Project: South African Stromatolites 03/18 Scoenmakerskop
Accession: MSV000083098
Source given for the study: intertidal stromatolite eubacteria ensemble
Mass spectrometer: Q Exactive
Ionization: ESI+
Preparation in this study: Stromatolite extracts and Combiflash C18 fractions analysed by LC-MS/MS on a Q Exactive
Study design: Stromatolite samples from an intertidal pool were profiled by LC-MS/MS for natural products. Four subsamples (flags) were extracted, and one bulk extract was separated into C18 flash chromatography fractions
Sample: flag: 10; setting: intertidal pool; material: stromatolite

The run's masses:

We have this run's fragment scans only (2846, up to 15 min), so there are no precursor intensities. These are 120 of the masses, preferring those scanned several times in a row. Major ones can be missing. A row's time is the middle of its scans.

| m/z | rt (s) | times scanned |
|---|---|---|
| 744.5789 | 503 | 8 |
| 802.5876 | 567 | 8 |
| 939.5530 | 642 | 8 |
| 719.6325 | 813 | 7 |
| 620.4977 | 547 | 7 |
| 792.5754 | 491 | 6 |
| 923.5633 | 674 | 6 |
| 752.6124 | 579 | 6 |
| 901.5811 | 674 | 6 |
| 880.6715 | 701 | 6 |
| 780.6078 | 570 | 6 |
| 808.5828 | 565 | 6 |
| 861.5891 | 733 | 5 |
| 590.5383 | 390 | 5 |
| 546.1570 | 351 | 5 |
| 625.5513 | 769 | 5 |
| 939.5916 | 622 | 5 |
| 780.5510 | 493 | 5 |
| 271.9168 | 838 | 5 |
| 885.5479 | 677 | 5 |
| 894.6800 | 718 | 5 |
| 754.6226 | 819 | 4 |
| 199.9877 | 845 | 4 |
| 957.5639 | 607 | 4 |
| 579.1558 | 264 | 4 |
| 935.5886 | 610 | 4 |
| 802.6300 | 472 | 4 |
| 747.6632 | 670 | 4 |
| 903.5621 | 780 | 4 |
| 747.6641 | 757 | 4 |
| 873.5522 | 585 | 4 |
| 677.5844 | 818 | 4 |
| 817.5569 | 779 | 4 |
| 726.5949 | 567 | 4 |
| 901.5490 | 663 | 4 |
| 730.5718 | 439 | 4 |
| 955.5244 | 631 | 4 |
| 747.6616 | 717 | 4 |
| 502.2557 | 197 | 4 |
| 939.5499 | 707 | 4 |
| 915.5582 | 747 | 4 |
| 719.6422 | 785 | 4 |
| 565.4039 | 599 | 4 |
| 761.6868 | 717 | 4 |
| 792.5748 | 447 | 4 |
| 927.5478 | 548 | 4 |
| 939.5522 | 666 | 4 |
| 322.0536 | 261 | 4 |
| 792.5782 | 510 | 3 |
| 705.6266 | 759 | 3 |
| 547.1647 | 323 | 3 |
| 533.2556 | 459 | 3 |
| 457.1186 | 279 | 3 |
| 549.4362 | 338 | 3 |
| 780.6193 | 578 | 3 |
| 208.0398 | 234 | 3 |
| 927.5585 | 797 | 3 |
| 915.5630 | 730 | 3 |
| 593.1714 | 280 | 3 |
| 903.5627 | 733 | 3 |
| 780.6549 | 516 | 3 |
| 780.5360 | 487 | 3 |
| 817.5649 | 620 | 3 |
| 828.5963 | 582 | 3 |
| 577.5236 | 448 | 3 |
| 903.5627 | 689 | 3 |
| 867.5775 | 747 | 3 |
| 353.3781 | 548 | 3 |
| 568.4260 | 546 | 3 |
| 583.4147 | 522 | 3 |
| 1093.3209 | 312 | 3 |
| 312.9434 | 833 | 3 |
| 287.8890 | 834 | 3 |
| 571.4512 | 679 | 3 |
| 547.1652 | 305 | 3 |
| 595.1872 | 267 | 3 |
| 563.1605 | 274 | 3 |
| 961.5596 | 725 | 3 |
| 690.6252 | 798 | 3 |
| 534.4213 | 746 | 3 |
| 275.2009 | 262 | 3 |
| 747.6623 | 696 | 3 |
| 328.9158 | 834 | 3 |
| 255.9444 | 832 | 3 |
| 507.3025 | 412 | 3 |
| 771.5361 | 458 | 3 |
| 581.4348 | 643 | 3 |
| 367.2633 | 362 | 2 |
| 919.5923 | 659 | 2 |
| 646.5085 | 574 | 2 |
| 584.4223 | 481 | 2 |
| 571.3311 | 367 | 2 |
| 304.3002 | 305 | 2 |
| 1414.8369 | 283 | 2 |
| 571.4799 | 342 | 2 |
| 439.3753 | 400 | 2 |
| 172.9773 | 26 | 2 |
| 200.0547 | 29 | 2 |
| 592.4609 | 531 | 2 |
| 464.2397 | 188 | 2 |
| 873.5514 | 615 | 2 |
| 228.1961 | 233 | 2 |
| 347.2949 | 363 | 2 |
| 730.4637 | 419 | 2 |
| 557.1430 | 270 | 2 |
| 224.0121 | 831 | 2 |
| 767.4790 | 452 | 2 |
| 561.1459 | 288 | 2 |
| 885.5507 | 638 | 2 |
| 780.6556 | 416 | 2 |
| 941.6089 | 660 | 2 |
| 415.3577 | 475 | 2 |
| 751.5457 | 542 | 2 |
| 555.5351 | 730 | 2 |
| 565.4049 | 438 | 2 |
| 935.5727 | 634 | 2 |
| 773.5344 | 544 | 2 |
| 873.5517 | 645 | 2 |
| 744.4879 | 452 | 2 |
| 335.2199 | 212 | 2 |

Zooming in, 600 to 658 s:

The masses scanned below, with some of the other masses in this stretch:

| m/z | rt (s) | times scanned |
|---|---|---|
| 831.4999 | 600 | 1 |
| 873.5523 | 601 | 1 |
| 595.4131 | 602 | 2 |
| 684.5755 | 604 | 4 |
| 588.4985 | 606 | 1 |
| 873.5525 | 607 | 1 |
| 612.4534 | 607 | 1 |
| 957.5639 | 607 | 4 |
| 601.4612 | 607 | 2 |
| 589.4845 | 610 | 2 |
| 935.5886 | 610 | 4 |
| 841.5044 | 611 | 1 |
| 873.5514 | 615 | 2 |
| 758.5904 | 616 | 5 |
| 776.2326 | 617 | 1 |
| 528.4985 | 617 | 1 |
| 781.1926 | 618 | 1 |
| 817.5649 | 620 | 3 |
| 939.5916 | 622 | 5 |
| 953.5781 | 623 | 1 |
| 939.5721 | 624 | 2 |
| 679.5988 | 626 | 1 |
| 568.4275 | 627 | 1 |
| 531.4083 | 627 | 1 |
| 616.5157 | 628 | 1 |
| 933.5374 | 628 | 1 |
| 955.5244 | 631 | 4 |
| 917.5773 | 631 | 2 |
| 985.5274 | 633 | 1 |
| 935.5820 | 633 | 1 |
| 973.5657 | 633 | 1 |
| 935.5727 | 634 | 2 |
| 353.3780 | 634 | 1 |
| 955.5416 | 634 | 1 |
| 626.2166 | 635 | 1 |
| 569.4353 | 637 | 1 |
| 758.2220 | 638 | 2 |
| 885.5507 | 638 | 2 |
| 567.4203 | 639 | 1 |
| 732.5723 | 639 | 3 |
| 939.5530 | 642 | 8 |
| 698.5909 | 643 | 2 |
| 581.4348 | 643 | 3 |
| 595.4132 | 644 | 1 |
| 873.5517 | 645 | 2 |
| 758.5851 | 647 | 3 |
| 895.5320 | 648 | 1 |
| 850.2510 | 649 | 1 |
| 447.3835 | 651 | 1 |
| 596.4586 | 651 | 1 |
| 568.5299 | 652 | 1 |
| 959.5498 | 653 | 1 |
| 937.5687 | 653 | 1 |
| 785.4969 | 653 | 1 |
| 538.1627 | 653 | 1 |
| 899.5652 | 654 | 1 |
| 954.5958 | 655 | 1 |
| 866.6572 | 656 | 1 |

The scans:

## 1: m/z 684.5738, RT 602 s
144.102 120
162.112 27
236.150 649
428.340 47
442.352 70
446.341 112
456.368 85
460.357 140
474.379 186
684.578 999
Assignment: Ion C40H78NO7+, likely [M+H]+ of C40H77NO7; structure open. Class: Glycerolipids.
Annotated peaks: 144.102: C7H14NO2+; 162.112: C7H16NO3+; 236.150: C10H22NO5+; 442.352: C25H48NO5+; 456.368: C26H50NO5+; 474.379: C26H52NO6+; 684.578: C40H78NO7+ (precursor)

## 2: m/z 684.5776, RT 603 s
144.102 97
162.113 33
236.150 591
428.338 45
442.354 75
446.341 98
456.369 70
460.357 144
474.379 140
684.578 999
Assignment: Fragments are those of a DGTS or DGTA betaine lipid. Mass fits DGTS 30:0, C40H77NO7, as [M+H]+.
Annotated peaks: 144.102: C7H14NO2+; 162.113: C7H16NO3+; 236.150: C10H22NO5+; 428.338: C24H46NO5+; 442.354: C25H48NO5+; 456.369: C26H50NO5+; 474.379: C26H52NO6+; 684.578: C40H78NO7+ (precursor)

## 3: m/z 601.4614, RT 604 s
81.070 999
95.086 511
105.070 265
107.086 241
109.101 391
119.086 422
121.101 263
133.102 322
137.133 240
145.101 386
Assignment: Ranked ion formulas (unconfirmed): C41H61O3+, score 0.68. Top candidate: [M+H]+ of C41H60O3. Assuming C41H61O3+: fragment formulas: 145.101 C11H13+, 137.133 C10H17+, 133.102 C10H13+, 121.101 C9H13+, 119.086 C9H11+, 109.101 C8H13+, 107.086 C8H11+, 105.070 C8H9+, 95.086 C7H11+, 81.070 C6H9+.

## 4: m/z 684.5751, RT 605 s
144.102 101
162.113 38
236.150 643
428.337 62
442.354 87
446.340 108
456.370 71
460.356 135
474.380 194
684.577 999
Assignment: DGTS or DGTA betaine lipid; DGTS 30:0; C40H77NO7; [M+H]+.
Annotated peaks: 144.102: C7H14NO2+; 162.113: C7H16NO3+; 236.150: C10H22NO5+; 428.337: C24H46NO5+; 442.354: C25H48NO5+; 456.370: C26H50NO5+; 474.380: C26H52NO6+; 684.577: C40H78NO7+ (precursor)

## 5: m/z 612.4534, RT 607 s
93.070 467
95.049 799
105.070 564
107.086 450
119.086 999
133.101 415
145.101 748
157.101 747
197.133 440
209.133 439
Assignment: By mass alone: 157.101 C12H13+, 145.101 C11H13+, 133.101 C10H13+, 119.086 C9H11+, 107.086 C8H11+, 105.070 C8H9+, 95.049 C6H7O+, 93.070 C7H9+.

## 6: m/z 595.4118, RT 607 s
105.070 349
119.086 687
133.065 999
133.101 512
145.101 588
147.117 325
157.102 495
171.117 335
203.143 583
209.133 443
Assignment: Tentative composition C41H55O3+.
Annotated peaks: 105.070: C8H9+; 119.086: C9H11+; 133.065: C9H9O+; 133.101: C10H13+; 145.101: C11H13+; 147.117: C11H15+; 157.102: C12H13+; 171.117: C13H15+; 203.143: C14H19O+; 209.133: C16H17+

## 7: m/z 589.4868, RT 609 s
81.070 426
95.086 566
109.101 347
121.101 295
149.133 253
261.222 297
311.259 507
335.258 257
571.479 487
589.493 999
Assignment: By mass alone: 149.133 C11H17+, 121.101 C9H13+, 109.101 C8H13+, 95.086 C7H11+, 81.070 C6H9+.

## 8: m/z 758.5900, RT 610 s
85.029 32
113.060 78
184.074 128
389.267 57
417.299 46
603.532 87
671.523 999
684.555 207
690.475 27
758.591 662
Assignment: C46H80NO7+ fits the precursor's mass; [M+H]+ of C46H79NO7. Structure not assigned.
Annotated peaks: 113.060: C6H9O2+; 417.299: C26H41O4+; 671.523: C42H71O6+ (loss of C4H9NO); 684.555: C43H74NO5+ (loss of C3H6O2); 758.591: C46H80NO7+ (precursor)

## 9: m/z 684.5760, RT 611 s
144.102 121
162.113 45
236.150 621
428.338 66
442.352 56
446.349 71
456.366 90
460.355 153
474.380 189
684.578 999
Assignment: Fragments are those of a DGTS or DGTA betaine lipid. Mass fits DGTS 30:0, C40H77NO7, as [M+H]+. Sum composition; the individual chains are not resolved.
Annotated peaks: 144.102: C7H14NO2+; 162.113: C7H16NO3+; 236.150: C10H22NO5+; 428.338: C24H46NO5+; 442.352: C25H48NO5+; 446.349: C24H48NO6+; 474.380: C26H52NO6+; 684.578: C40H78NO7+ (precursor)

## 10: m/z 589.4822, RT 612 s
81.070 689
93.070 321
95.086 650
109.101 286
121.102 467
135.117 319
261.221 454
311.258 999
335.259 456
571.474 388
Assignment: Ion formula C37H65O5+; adduct and structure open.
Annotated peaks: 81.070: C6H9+; 93.070: C7H9+; 95.086: C7H11+; 109.101: C8H13+; 121.102: C9H13+; 135.117: C10H15+; 261.221: C18H29O+; 311.258: C19H35O3+; 335.259: C21H35O3+; 571.474: C37H63O4+ (loss of H2O)

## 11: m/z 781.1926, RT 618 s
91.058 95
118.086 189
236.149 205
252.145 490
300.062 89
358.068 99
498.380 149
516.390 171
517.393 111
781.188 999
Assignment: By mass alone: 118.086 C5H12NO2+.

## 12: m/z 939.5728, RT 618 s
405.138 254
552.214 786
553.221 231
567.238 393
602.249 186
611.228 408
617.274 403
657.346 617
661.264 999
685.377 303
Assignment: Unassigned.

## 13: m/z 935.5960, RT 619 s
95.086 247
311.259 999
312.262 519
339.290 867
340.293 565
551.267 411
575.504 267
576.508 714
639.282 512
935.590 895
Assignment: By mass alone: 95.086 C7H11+.

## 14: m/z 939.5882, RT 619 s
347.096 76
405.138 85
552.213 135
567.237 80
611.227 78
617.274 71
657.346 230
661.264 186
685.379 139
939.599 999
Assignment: No annotation.

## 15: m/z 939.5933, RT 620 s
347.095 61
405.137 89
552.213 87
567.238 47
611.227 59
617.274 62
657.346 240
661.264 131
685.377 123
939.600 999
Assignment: Not annotated.

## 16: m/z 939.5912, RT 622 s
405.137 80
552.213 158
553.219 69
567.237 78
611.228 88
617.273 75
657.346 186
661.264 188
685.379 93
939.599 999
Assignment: No annotation.

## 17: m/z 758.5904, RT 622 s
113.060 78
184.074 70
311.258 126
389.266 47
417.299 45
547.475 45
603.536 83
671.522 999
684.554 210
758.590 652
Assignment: Tentative composition C46H80NO7+. This scan alone may not settle the call.
Annotated peaks: 113.060: C6H9O2+; 311.258: C19H35O3+; 417.299: C26H41O4+; 547.475: C35H63O4+; 603.536: C39H71O4+ (loss of C7H9NO3); 671.522: C42H71O6+ (loss of C4H9NO); 684.554: C43H74NO5+ (loss of C3H6O2); 758.590: C46H80NO7+ (precursor)

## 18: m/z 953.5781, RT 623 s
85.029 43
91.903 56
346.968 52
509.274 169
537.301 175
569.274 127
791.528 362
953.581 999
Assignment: Precursor loses C6H10O5 to 791.528. By mass alone: 85.029 C4H5O2+.

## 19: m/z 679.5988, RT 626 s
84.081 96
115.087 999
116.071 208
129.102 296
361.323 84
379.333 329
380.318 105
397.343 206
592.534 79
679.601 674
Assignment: Ion C41H79N2O5+, likely [M+H]+ of C41H78N2O5; structure open.
Annotated peaks: 84.081: C5H10N+; 115.087: C5H11N2O+; 116.071: C5H10NO2+; 129.102: C6H13N2O+; 361.323: C23H41N2O+; 379.333: C23H43N2O2+; 380.318: C23H42NO3+; 397.343: C23H45N2O3+; 679.601: C41H79N2O5+ (precursor)
Ranked candidates for C41H78N2O5 [M+H]+: CCCCCCCCC=CCCCCCCCC(=O)OC(CCCCCCCCCCCCCCC)CC(=O)NC(CCCN)C(=O)O (in silico): 0.10; CCCCCCCCC=CCCCCCCCC(=O)OC(CCCCCCCCC)CCCCCCCC(=O)NC(CCCN)C(=O)O: 0.10; something else: 0.80

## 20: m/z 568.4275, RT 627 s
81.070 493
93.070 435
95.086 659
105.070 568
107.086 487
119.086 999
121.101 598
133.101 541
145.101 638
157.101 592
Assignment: By mass alone: 157.101 C12H13+, 145.101 C11H13+, 133.101 C10H13+, 121.101 C9H13+, 119.086 C9H11+, 107.086 C8H11+, 105.070 C8H9+, 95.086 C7H11+, 93.070 C7H9+, 81.070 C6H9+. Ranked ion formulas (unconfirmed): C38H54N3O+, score 0.16.

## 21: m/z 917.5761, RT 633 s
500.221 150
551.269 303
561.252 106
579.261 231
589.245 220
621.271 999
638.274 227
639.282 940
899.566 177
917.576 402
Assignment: Tentative composition C56H77N4O7+.
Annotated peaks: 551.269: C35H37NO5+•; 561.252: C34H33N4O4+; 579.261: C34H35N4O5+; 589.245: C35H33N4O5+; 621.271: C36H37N4O6+; 638.274: C36H38N4O7+•; 639.282: C36H39N4O7+; 899.566: C56H75N4O6+ (loss of H2O); 917.576: C56H77N4O7+ (precursor)

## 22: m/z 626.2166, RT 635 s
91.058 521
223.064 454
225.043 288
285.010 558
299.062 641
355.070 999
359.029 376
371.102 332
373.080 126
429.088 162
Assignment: Likely siloxane background ion.

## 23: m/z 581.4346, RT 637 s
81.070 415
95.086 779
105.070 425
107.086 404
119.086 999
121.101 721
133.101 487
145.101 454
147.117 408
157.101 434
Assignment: Ion C41H57O2+, likely [M+H]+ of C41H56O2; structure open.
Annotated peaks: 81.070: C6H9+; 95.086: C7H11+; 105.070: C8H9+; 107.086: C8H11+; 119.086: C9H11+; 121.101: C9H13+; 133.101: C10H13+; 145.101: C11H13+; 147.117: C11H15+; 157.101: C12H13+

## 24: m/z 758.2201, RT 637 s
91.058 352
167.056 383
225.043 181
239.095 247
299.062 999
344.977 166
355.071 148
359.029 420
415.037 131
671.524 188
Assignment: Likely siloxane background ion.

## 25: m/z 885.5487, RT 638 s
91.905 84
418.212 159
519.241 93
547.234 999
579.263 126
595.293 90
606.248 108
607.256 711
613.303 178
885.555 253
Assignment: [M+H]+ of C55H72N4O6; a weak lead is Pheophytin-b, C=Cc1c(C)c2cc3nc(c4c5[nH]c(cc6nc(cc1[nH]2)C(C=O)=C6CC)c(C)c5C(=O)C4C(=O)OC)C(CCC(=O)OCC=C(C)CCCC(C)CCCC(C)CCCC(C)C)C3C or something close to it. Class: Tetrapyrroles and derivatives.
Annotated peaks: 418.212: C25H28N3O3+; 547.234: C33H31N4O4+; 579.263: C34H35N4O5+; 606.248: C35H34N4O6+•; 607.256: C35H35N4O6+; 613.303: C35H41N4O6+; 885.555: C55H73N4O6+ (precursor)
Ranked candidates for C55H72N4O6 [M+H]+: Pheophytin-b, C=Cc1c(C)c2cc3nc(c4c5[nH]c(cc6nc(cc1[nH]2)C(C=O)=C6CC)c(C)c5C(=O)C4C(=O)OC)C(CCC(=O)OCC=C(C)CCCC(C)CCCC(C)CCCC(C)C)C3C: 0.37; something else: 0.63

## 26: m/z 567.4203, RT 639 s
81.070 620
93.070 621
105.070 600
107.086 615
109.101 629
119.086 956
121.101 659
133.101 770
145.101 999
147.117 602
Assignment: Ion C40H55O2+, likely [M+H]+ of C40H54O2; structure open.
Annotated peaks: 81.070: C6H9+; 93.070: C7H9+; 105.070: C8H9+; 107.086: C8H11+; 109.101: C8H13+; 119.086: C9H11+; 121.101: C9H13+; 133.101: C10H13+; 145.101: C11H13+; 147.117: C11H15+

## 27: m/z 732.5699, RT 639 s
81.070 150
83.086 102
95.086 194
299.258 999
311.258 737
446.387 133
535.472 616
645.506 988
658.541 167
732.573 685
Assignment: By mass alone: 95.086 C7H11+, 83.086 C6H11+, 81.070 C6H9+. Ranked ion formulas (unconfirmed): C44H79NO5P+, score 0.24.

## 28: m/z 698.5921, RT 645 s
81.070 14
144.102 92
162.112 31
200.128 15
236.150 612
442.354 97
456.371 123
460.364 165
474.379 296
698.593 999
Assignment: Fragments are those of a DGTS or DGTA betaine lipid. Mass fits DGTS 31:0, C41H79NO7, as [M+H]+.
Annotated peaks: 144.102: C7H14NO2+; 162.112: C7H16NO3+; 236.150: C10H22NO5+; 442.354: C25H48NO5+; 456.371: C26H50NO5+; 460.364: C25H50NO6+; 474.379: C26H52NO6+; 698.593: C41H80NO7+ (precursor)

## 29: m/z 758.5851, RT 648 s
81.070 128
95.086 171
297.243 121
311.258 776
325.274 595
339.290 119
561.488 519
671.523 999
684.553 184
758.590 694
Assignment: By mass alone: 95.086 C7H11+, 81.070 C6H9+.

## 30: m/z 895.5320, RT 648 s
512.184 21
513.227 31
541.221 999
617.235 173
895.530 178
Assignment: Ion C54H72N4NaO6+, likely [M+Na]+ of C54H72N4O6; structure open. This ion alone may not settle the call.
Annotated peaks: 541.221: C32H30N4NaO3+; 617.235: C34H34N4NaO6+; 895.530: C54H72N4NaO6+ (precursor)

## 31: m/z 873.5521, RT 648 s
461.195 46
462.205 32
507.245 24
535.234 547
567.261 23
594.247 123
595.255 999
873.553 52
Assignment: Elutes with scan 30, and together they fit one molecule, C54H72N4O6, as [M+Na]+ there and [M+H]+ here. The ion is then C54H73N4O6+.
Annotated peaks: 461.195: C28H29O6+; 535.234: C32H31N4O4+; 594.247: C34H34N4O6+•; 595.255: C34H35N4O6+; 873.553: C54H73N4O6+ (precursor)

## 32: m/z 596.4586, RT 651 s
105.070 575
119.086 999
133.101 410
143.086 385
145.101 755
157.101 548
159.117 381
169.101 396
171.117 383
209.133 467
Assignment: By mass alone: 171.117 C13H15+, 169.101 C13H13+, 159.117 C12H15+, 157.101 C12H13+, 145.101 C11H13+, 143.086 C11H11+, 133.101 C10H13+, 119.086 C9H11+, 105.070 C8H9+. Ranked ion formulas (unconfirmed): C40H58N3O+, score 0.26.

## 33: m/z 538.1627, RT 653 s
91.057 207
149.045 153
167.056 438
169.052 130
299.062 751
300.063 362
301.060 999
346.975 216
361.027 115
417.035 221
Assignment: Not annotated.

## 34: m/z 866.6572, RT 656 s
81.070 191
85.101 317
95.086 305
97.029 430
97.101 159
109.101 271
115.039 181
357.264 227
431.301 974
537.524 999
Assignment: By mass alone: 115.039 C5H7O3+, 109.101 C8H13+, 97.101 C7H13+, 97.029 C5H5O2+, 95.086 C7H11+, 85.101 C6H13+, 81.070 C6H9+.

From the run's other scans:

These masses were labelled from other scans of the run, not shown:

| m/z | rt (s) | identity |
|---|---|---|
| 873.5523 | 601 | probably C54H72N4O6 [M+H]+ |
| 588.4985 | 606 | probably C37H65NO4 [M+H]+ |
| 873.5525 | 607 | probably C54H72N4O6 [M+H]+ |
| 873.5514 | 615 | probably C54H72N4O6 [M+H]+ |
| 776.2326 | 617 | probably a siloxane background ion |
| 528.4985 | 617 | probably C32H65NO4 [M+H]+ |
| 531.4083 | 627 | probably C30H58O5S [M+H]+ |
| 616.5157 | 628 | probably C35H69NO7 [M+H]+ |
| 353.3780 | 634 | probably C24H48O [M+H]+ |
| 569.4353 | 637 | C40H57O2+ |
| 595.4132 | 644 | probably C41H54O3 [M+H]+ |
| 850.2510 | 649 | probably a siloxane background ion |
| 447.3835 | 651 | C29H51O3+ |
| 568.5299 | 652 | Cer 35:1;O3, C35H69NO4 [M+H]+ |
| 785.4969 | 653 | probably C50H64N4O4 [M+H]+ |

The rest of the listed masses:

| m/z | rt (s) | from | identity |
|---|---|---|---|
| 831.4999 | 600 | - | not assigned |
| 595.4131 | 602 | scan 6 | tentatively C41H55O3+ |
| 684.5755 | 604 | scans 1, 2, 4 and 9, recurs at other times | DGTS 30:0, C40H77NO7 [M+H]+ (perhaps background, or a peak's tail) |
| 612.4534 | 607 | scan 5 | not assigned |
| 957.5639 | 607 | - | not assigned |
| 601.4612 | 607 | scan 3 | not assigned |
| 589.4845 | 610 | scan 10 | C37H65O5+ |
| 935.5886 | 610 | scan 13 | not assigned |
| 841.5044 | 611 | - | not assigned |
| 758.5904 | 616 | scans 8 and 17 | probably C46H79NO7 [M+H]+ |
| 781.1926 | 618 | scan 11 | not assigned |
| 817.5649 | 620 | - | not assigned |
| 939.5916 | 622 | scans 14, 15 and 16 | not assigned |
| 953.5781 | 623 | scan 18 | not assigned |
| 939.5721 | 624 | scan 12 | not assigned |
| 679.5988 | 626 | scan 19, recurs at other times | probably C41H78N2O5 [M+H]+ (perhaps background, or a peak's tail) |
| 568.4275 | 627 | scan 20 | not assigned |
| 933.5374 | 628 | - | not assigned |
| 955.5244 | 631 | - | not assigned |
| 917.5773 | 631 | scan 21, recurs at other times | tentatively C56H77N4O7+ (perhaps background, or a peak's tail) |
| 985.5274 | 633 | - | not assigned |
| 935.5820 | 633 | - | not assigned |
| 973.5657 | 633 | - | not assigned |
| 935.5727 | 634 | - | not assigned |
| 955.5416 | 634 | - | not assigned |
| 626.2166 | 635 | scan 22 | probably a siloxane background ion |
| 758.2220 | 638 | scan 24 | probably a siloxane background ion |
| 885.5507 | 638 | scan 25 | tentatively Pheophytin-b or an isomer, C55H72N4O6 [M+H]+ |
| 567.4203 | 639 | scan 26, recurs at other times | probably C40H54O2 [M+H]+ (perhaps background, or a peak's tail) |
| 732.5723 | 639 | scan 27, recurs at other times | not assigned (perhaps background, or a peak's tail) |
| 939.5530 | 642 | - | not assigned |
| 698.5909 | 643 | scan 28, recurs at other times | DGTS 31:0, C41H79NO7 [M+H]+ (perhaps background, or a peak's tail) |
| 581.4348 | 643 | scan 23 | probably C41H56O2 [M+H]+ |
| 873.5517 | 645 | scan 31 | probably C54H72N4O6 [M+H]+ |
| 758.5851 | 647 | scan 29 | not assigned |
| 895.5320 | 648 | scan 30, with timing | probably [M+Na]+ of the molecule that gives 873.5517 (C54H72N4O6) |
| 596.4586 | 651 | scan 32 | not assigned |
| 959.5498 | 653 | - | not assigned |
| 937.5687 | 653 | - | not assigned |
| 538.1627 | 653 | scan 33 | not assigned |
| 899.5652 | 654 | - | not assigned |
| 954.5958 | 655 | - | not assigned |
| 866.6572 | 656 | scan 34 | not assigned |

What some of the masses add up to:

- At 645 s, 2 masses probably come from one molecule, C54H72N4O6: 873.5517 [M+H]+ and 895.5320 [M+Na]+.